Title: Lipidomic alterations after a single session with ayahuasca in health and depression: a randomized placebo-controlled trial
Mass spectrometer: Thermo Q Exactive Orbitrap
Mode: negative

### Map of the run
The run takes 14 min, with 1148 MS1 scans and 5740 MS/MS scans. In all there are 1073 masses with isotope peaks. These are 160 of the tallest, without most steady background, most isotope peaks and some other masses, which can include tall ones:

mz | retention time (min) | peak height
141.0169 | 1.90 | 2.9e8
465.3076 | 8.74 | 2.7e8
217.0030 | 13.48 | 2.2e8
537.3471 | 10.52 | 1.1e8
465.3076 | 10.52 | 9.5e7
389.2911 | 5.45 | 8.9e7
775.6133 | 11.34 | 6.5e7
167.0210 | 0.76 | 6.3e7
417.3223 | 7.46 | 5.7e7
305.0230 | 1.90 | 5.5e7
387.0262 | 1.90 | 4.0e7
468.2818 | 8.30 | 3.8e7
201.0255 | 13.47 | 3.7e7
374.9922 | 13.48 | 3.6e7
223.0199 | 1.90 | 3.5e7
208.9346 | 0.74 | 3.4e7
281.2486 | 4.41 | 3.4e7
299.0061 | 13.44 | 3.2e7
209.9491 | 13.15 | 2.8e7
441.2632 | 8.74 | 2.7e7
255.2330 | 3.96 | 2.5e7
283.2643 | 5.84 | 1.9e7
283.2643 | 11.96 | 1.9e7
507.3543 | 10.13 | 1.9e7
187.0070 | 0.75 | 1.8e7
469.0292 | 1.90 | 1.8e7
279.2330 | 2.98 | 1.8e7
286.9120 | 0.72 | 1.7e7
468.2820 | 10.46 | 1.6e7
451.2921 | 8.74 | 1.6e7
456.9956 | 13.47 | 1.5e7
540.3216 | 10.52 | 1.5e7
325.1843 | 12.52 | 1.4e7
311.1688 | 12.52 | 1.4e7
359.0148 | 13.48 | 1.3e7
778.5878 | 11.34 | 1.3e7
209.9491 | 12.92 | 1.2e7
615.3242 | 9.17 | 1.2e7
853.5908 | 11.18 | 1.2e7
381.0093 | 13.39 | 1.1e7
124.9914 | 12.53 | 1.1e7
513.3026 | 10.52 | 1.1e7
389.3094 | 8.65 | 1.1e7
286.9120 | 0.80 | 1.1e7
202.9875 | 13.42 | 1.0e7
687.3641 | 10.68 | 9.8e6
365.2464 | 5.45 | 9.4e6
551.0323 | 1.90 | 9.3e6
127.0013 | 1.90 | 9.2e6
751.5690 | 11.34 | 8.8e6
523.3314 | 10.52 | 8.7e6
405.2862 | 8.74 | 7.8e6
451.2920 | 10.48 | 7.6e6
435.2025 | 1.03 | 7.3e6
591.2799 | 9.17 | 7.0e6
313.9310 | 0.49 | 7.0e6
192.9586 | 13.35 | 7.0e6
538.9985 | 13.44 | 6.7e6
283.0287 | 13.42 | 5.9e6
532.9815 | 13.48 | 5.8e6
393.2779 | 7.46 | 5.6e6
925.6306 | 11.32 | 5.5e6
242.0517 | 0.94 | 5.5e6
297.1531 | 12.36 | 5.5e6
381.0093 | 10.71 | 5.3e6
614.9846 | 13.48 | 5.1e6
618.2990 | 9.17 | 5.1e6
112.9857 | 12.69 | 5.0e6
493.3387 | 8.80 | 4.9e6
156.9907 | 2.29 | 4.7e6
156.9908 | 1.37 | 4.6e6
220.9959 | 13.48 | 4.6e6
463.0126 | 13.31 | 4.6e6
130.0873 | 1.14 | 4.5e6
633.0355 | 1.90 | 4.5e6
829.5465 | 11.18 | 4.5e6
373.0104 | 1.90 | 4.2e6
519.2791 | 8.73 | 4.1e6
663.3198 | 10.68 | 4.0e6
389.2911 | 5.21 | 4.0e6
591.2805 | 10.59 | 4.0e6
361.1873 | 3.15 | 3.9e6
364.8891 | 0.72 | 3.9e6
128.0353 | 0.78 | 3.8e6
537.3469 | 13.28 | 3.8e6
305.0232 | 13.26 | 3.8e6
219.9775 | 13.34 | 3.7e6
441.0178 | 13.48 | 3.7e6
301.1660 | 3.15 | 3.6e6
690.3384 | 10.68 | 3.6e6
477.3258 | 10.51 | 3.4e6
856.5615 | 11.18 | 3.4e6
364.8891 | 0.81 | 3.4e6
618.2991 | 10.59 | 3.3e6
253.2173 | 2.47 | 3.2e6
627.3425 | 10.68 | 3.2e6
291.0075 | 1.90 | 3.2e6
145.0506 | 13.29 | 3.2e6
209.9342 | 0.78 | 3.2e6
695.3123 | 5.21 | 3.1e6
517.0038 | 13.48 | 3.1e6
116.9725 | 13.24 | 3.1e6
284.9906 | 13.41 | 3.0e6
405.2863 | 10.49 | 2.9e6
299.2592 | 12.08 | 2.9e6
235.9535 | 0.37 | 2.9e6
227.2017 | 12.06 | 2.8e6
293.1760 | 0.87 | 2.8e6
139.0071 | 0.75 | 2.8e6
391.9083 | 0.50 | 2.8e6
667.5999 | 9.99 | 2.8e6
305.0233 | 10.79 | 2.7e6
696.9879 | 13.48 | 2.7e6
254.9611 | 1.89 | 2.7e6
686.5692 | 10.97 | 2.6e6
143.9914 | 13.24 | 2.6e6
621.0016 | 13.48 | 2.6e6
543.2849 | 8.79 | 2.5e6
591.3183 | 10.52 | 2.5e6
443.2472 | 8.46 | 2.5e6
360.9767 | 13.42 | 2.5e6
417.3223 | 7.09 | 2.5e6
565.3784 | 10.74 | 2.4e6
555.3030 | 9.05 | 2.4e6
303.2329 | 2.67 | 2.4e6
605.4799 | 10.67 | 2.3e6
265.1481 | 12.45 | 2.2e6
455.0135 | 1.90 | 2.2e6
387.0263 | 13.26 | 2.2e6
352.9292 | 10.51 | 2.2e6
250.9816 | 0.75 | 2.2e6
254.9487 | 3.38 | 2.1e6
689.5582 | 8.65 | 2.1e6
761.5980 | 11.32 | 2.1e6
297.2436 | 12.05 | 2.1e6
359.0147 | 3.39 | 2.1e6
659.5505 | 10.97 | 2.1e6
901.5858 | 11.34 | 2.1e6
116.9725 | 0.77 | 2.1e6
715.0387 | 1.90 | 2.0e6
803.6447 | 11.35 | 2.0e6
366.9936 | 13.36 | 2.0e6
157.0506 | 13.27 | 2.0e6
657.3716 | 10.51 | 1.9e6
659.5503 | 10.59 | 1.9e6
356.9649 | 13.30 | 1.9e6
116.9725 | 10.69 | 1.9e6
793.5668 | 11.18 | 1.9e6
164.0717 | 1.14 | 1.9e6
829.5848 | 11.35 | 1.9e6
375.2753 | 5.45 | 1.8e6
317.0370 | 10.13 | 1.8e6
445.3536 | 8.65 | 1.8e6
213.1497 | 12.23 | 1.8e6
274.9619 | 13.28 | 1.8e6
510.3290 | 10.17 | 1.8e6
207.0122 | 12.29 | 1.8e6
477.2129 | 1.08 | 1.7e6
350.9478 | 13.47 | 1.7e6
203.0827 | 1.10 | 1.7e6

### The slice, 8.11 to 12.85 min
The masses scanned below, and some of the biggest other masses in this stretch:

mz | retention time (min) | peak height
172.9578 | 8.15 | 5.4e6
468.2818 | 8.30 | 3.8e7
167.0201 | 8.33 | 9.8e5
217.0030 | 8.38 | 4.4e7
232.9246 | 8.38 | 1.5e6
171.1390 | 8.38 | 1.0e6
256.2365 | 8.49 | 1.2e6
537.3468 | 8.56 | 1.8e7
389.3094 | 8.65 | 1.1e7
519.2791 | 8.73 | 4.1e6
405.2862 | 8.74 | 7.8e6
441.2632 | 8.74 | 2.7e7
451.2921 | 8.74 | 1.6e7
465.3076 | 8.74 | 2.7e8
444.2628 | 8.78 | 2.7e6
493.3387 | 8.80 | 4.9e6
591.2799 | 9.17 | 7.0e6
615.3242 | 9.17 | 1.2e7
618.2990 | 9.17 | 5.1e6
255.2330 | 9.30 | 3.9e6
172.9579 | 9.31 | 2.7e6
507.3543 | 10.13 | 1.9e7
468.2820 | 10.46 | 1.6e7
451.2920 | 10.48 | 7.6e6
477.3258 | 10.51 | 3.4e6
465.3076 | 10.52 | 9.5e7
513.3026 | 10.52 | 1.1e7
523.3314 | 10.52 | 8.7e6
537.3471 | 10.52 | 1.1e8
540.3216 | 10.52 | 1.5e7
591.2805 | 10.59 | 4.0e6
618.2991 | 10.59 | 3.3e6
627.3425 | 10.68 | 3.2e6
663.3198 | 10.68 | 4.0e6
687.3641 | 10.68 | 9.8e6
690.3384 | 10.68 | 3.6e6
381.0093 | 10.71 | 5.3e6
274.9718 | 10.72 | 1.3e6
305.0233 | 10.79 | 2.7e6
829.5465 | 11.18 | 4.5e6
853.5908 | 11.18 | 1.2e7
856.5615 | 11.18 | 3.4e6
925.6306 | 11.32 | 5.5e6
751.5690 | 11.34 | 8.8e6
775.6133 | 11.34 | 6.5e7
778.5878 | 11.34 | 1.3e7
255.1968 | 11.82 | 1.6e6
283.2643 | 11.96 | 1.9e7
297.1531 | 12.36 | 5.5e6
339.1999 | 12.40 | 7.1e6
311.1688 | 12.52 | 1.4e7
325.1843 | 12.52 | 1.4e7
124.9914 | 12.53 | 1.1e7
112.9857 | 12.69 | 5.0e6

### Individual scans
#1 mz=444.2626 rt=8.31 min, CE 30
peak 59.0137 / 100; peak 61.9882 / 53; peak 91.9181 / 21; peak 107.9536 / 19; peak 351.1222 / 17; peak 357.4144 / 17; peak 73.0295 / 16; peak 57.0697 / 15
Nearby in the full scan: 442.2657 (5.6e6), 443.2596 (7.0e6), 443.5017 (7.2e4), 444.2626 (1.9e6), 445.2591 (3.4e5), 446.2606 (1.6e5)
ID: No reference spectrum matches. Formula: undetermined. Small ions: 73.0295 C3H5O2-, 59.0137 C2H3O2-.

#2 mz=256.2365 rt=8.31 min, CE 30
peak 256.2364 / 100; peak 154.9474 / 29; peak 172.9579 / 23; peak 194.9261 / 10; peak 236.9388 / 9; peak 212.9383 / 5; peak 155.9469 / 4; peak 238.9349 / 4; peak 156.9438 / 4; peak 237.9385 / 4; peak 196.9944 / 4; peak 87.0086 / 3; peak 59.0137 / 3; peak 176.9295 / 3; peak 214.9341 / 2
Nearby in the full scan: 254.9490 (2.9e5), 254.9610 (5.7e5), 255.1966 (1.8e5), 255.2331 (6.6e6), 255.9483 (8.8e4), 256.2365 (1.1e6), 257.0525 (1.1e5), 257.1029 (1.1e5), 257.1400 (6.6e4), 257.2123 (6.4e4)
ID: The ion is C16H31O2-. The selected precursor is its M+1 isotope peak.

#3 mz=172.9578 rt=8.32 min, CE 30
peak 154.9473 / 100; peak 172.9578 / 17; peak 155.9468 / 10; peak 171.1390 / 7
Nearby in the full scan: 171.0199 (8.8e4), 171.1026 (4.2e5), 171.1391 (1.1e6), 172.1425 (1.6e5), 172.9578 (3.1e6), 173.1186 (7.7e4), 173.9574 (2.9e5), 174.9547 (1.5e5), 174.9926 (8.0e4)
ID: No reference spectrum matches. Candidate ion formulas, none certain: C5H2ClN2OS-, score 0.54. The first would be C5H3ClN2OS as [M-H]-. Losses from the precursor: H2O to 154.9473.

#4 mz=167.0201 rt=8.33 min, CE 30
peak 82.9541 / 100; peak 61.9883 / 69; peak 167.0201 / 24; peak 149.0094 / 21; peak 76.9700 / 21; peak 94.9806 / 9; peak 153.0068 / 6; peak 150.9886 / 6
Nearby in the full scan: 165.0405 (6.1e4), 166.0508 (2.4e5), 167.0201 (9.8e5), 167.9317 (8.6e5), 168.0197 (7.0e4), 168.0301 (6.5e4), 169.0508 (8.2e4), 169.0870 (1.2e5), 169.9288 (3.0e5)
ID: Reads as magnesium adduct ion (MgC3H10NO3Cl-).

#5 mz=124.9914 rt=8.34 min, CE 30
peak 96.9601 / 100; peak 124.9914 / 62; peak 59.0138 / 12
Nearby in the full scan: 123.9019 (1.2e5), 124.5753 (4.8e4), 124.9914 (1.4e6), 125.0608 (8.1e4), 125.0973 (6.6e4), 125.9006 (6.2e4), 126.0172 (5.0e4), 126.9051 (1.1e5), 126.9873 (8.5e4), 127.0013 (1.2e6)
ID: Likely Ethyl sulfate, CCOS(=O)(=O)O (C2H6O4S, [M-H]-). Likely class: Organic sulfuric acids and derivatives.
Structure candidates for C2H6O4S [M-H]-, most likely first: Ethyl sulfate, CCOS(=O)(=O)O 0.88 | other 0.12
Annotated peaks: 124.9914 C2H5O4S- (precursor) | 96.9601 HO4S- hydrogen sulfate | 59.0138 C2H3O2- loss of H2O2S

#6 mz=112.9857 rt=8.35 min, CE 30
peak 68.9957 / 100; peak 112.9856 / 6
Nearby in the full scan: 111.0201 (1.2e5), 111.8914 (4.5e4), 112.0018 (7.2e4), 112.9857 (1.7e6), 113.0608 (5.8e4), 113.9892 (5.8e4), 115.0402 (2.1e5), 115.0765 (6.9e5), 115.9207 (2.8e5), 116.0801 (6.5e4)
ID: [M-H]- of C2HF3O2; best candidate, uncertain: Trifluoroacetic acid, O=C(O)C(F)(F)F. Likely class: Carboxylic acids and derivatives.
Structure candidates for C2HF3O2 [M-H]-, most likely first: Trifluoroacetic acid, O=C(O)C(F)(F)F 0.69 | other 0.31
Annotated peaks: 112.9856 C2F3O2- (precursor) | 68.9957 CF3- loss of CO2

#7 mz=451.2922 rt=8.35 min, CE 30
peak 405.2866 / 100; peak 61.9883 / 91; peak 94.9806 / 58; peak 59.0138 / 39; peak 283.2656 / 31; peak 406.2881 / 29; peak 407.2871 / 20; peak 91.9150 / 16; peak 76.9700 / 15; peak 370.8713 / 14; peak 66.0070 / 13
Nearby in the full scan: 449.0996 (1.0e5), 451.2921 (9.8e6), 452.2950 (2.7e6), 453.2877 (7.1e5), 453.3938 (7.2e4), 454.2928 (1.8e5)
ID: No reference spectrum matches. Formula: undetermined. Losses from the precursor: CH2O2 to 405.2866. Small ions: 59.0138 C2H3O2-.

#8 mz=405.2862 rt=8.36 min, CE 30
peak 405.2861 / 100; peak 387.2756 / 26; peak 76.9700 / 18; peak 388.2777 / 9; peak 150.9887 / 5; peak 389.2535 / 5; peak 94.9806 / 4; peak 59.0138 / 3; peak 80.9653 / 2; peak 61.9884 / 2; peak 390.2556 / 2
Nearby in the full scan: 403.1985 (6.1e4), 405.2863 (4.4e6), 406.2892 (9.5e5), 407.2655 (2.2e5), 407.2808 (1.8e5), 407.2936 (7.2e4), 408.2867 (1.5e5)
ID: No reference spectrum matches. Formula: undetermined. Losses from the precursor: H2O to 387.2756. Small ions: 59.0138 C2H3O2-.

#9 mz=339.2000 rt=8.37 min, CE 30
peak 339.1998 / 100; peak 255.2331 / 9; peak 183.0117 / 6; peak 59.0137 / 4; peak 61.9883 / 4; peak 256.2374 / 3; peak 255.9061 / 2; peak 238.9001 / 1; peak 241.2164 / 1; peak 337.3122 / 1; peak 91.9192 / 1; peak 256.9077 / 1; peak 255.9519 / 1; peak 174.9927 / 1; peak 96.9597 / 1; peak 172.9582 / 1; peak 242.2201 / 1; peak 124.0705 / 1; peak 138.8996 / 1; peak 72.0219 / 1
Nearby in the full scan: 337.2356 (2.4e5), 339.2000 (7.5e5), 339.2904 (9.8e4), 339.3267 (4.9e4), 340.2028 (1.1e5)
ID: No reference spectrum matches. Candidate ion formulas, none certain: C19H31O3S-, score 0.43. Small ions: 59.0137 C2H3O2-.

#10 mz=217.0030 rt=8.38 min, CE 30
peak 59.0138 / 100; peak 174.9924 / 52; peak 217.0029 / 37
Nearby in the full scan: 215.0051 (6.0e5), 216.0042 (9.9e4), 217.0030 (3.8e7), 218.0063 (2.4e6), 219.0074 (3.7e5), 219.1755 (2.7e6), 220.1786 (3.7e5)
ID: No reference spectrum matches. Formula: undetermined. Losses from the precursor: C2H2O to 174.9924. Small ions: 59.0138 C2H3O2-.

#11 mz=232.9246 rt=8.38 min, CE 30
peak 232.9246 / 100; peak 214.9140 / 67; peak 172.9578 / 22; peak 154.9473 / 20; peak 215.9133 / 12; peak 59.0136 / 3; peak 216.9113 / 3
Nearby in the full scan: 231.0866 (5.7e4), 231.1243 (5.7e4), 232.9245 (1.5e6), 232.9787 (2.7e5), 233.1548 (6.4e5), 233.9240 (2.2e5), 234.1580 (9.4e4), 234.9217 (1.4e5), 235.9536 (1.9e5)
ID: Reads as inorganic or metal-containing ion.

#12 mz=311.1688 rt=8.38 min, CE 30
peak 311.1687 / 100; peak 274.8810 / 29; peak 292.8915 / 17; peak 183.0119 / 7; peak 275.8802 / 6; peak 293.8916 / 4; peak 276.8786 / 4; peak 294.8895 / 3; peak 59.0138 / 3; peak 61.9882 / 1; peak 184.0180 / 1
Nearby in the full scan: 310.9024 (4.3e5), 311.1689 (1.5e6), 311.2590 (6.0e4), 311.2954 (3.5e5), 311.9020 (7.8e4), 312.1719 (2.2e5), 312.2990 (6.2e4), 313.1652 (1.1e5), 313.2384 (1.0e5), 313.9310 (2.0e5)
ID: Ion C17H27O3S-, likely [M-H]- of C17H28O3S; structure open.

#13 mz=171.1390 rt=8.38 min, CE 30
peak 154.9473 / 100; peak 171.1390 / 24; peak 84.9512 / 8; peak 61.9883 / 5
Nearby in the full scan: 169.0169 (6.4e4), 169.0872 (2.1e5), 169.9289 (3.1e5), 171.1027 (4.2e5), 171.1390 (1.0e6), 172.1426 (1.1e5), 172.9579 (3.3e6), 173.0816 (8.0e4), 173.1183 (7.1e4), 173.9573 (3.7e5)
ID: Ion C10H19O2-, likely [M-H]- of C10H20O2; structure open. Some main peaks are unassigned, so the spectrum may be mixed.

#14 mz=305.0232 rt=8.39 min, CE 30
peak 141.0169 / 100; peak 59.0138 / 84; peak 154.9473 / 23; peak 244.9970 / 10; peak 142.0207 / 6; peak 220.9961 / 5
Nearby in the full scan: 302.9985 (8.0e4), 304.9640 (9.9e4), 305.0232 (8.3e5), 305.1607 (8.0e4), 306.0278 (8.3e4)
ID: Reads as salt cluster ion (C8H12O8Na3-).

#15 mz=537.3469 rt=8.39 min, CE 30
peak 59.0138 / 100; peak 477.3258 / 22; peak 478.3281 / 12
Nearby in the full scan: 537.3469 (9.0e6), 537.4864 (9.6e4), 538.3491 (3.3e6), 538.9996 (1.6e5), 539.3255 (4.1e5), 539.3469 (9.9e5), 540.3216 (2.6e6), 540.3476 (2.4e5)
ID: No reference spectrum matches. Formula: undetermined. Losses from the precursor: C2H4O2 to 477.3258. Small ions: 59.0138 C2H3O2-.

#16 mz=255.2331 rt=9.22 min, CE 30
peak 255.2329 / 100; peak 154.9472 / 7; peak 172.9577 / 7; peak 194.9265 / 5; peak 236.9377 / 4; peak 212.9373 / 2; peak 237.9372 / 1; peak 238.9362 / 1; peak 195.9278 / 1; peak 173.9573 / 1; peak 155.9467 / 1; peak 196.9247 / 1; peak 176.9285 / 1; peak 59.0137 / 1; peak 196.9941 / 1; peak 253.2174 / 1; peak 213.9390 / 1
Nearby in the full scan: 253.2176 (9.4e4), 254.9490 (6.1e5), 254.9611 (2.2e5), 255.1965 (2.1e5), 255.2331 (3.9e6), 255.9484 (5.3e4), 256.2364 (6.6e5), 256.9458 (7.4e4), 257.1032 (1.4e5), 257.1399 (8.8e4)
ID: The ion is C16H31O2-.

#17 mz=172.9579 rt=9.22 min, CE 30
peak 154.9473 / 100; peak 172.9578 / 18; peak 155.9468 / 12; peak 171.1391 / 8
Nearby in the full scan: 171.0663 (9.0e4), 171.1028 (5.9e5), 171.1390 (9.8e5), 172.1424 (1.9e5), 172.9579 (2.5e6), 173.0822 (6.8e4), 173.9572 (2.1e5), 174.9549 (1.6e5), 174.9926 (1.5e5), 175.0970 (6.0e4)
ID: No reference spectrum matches. Candidate ion formulas, none certain: C5H2ClN2OS-, score 0.34. Losses from the precursor: H2O to 154.9473.

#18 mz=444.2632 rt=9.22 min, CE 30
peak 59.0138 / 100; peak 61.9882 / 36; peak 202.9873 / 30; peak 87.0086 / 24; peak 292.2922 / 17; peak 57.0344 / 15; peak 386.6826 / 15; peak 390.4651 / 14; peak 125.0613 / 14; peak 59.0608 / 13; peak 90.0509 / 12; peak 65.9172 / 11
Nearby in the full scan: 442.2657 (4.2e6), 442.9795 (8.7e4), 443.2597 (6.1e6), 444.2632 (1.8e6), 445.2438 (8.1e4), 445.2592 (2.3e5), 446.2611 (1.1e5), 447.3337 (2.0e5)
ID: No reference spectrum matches. Formula: undetermined. Small ions: 125.0613 C7H9O2-, 87.0086 C3H3O3-, 59.0138 C2H3O2-, 57.0344 C3H5O-.

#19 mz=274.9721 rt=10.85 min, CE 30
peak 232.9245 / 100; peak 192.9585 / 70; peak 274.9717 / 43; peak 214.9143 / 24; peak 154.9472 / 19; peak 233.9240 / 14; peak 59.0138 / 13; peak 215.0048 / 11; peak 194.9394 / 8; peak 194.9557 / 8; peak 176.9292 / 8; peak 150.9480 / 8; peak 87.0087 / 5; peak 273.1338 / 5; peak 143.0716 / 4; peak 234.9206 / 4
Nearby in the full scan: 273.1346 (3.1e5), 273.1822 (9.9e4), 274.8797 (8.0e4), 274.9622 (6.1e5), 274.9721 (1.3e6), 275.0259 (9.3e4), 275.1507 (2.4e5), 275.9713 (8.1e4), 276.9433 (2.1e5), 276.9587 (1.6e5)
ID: Reads as inorganic or metal-containing ion.

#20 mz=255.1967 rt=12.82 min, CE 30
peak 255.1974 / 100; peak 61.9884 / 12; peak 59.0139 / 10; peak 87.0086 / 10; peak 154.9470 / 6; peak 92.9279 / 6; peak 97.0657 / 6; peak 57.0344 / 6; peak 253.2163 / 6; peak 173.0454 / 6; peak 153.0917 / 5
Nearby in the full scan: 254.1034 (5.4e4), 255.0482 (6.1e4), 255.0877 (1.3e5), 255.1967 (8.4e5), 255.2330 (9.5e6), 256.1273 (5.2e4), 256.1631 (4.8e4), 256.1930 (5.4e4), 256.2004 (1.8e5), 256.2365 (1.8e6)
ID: Best ion formula, uncertain: C15H27O3-. This spectrum alone may not be enough to confirm it. The spectrum may be mixed.
Annotated peaks: 255.1974 C15H27O3- (precursor) | 153.0917 C9H13O2- | 97.0657 C6H9O- | 87.0086 C3H3O3- | 59.0139 C2H3O2- | 57.0344 C3H5O-

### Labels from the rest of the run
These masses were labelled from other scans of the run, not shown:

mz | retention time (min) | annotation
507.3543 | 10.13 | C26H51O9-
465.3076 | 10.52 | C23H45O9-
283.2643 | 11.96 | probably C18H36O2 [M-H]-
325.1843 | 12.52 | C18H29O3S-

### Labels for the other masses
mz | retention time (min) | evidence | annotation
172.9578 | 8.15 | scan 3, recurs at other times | no label (perhaps background, or a peak's tail)
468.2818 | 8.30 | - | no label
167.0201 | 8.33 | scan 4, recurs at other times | probably a magnesium adduct ion (perhaps background, or a peak's tail)
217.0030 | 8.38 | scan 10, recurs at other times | no label (perhaps background, or a peak's tail)
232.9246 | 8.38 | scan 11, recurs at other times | probably an inorganic or metal-containing ion (perhaps background, or a peak's tail)
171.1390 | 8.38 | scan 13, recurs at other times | probably C10H20O2 [M-H]- (the spectrum may be mixed) (perhaps background, or a peak's tail)
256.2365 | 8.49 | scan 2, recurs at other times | perhaps an isotope peak of C16H31O2- (perhaps background, or a peak's tail)
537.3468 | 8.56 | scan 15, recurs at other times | no label (perhaps background, or a peak's tail)
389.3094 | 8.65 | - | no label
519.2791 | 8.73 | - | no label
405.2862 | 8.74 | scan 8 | no label
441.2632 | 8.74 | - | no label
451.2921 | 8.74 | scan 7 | no label
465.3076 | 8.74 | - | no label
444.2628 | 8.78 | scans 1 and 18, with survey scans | probably an isotope peak of 441.2632
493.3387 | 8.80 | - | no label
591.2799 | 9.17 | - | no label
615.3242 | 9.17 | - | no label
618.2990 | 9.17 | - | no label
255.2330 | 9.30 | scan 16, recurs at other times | probably C16H31O2- (perhaps background, or a peak's tail)
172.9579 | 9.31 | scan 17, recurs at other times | no label (perhaps background, or a peak's tail)
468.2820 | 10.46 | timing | probably [M+NO3]- of the molecule that gives 465.3076 (C21H42O7)
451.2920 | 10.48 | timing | probably [M+HCOO]- of the molecule that gives 465.3076 (C21H42O7)
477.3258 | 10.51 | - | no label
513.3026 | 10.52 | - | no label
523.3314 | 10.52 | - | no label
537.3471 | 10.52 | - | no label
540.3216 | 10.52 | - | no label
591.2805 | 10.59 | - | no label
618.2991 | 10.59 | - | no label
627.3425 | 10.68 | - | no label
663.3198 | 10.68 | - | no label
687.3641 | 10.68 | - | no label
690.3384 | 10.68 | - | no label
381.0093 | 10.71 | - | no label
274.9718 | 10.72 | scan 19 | probably an inorganic or metal-containing ion
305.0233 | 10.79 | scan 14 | probably a salt cluster ion
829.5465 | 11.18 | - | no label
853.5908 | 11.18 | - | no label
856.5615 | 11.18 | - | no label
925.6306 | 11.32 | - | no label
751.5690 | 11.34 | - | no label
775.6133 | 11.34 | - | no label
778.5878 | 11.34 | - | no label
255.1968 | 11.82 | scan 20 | tentatively C15H27O3- (the spectrum may be mixed)
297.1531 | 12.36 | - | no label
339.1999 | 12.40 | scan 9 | no label
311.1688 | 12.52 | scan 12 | probably C17H28O3S [M-H]-
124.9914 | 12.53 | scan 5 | likely Ethyl sulfate, C2H6O4S [M-H]-
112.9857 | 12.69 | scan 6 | tentatively Trifluoroacetic acid, C2HF3O2 [M-H]-, usually a lab contaminant

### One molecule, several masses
- At 10.52 min, 3 masses probably come from one molecule, C21H42O7: 465.3076 [M+CH3COO]-, 451.2920 [M+HCOO]- and 468.2820 [M+NO3]-.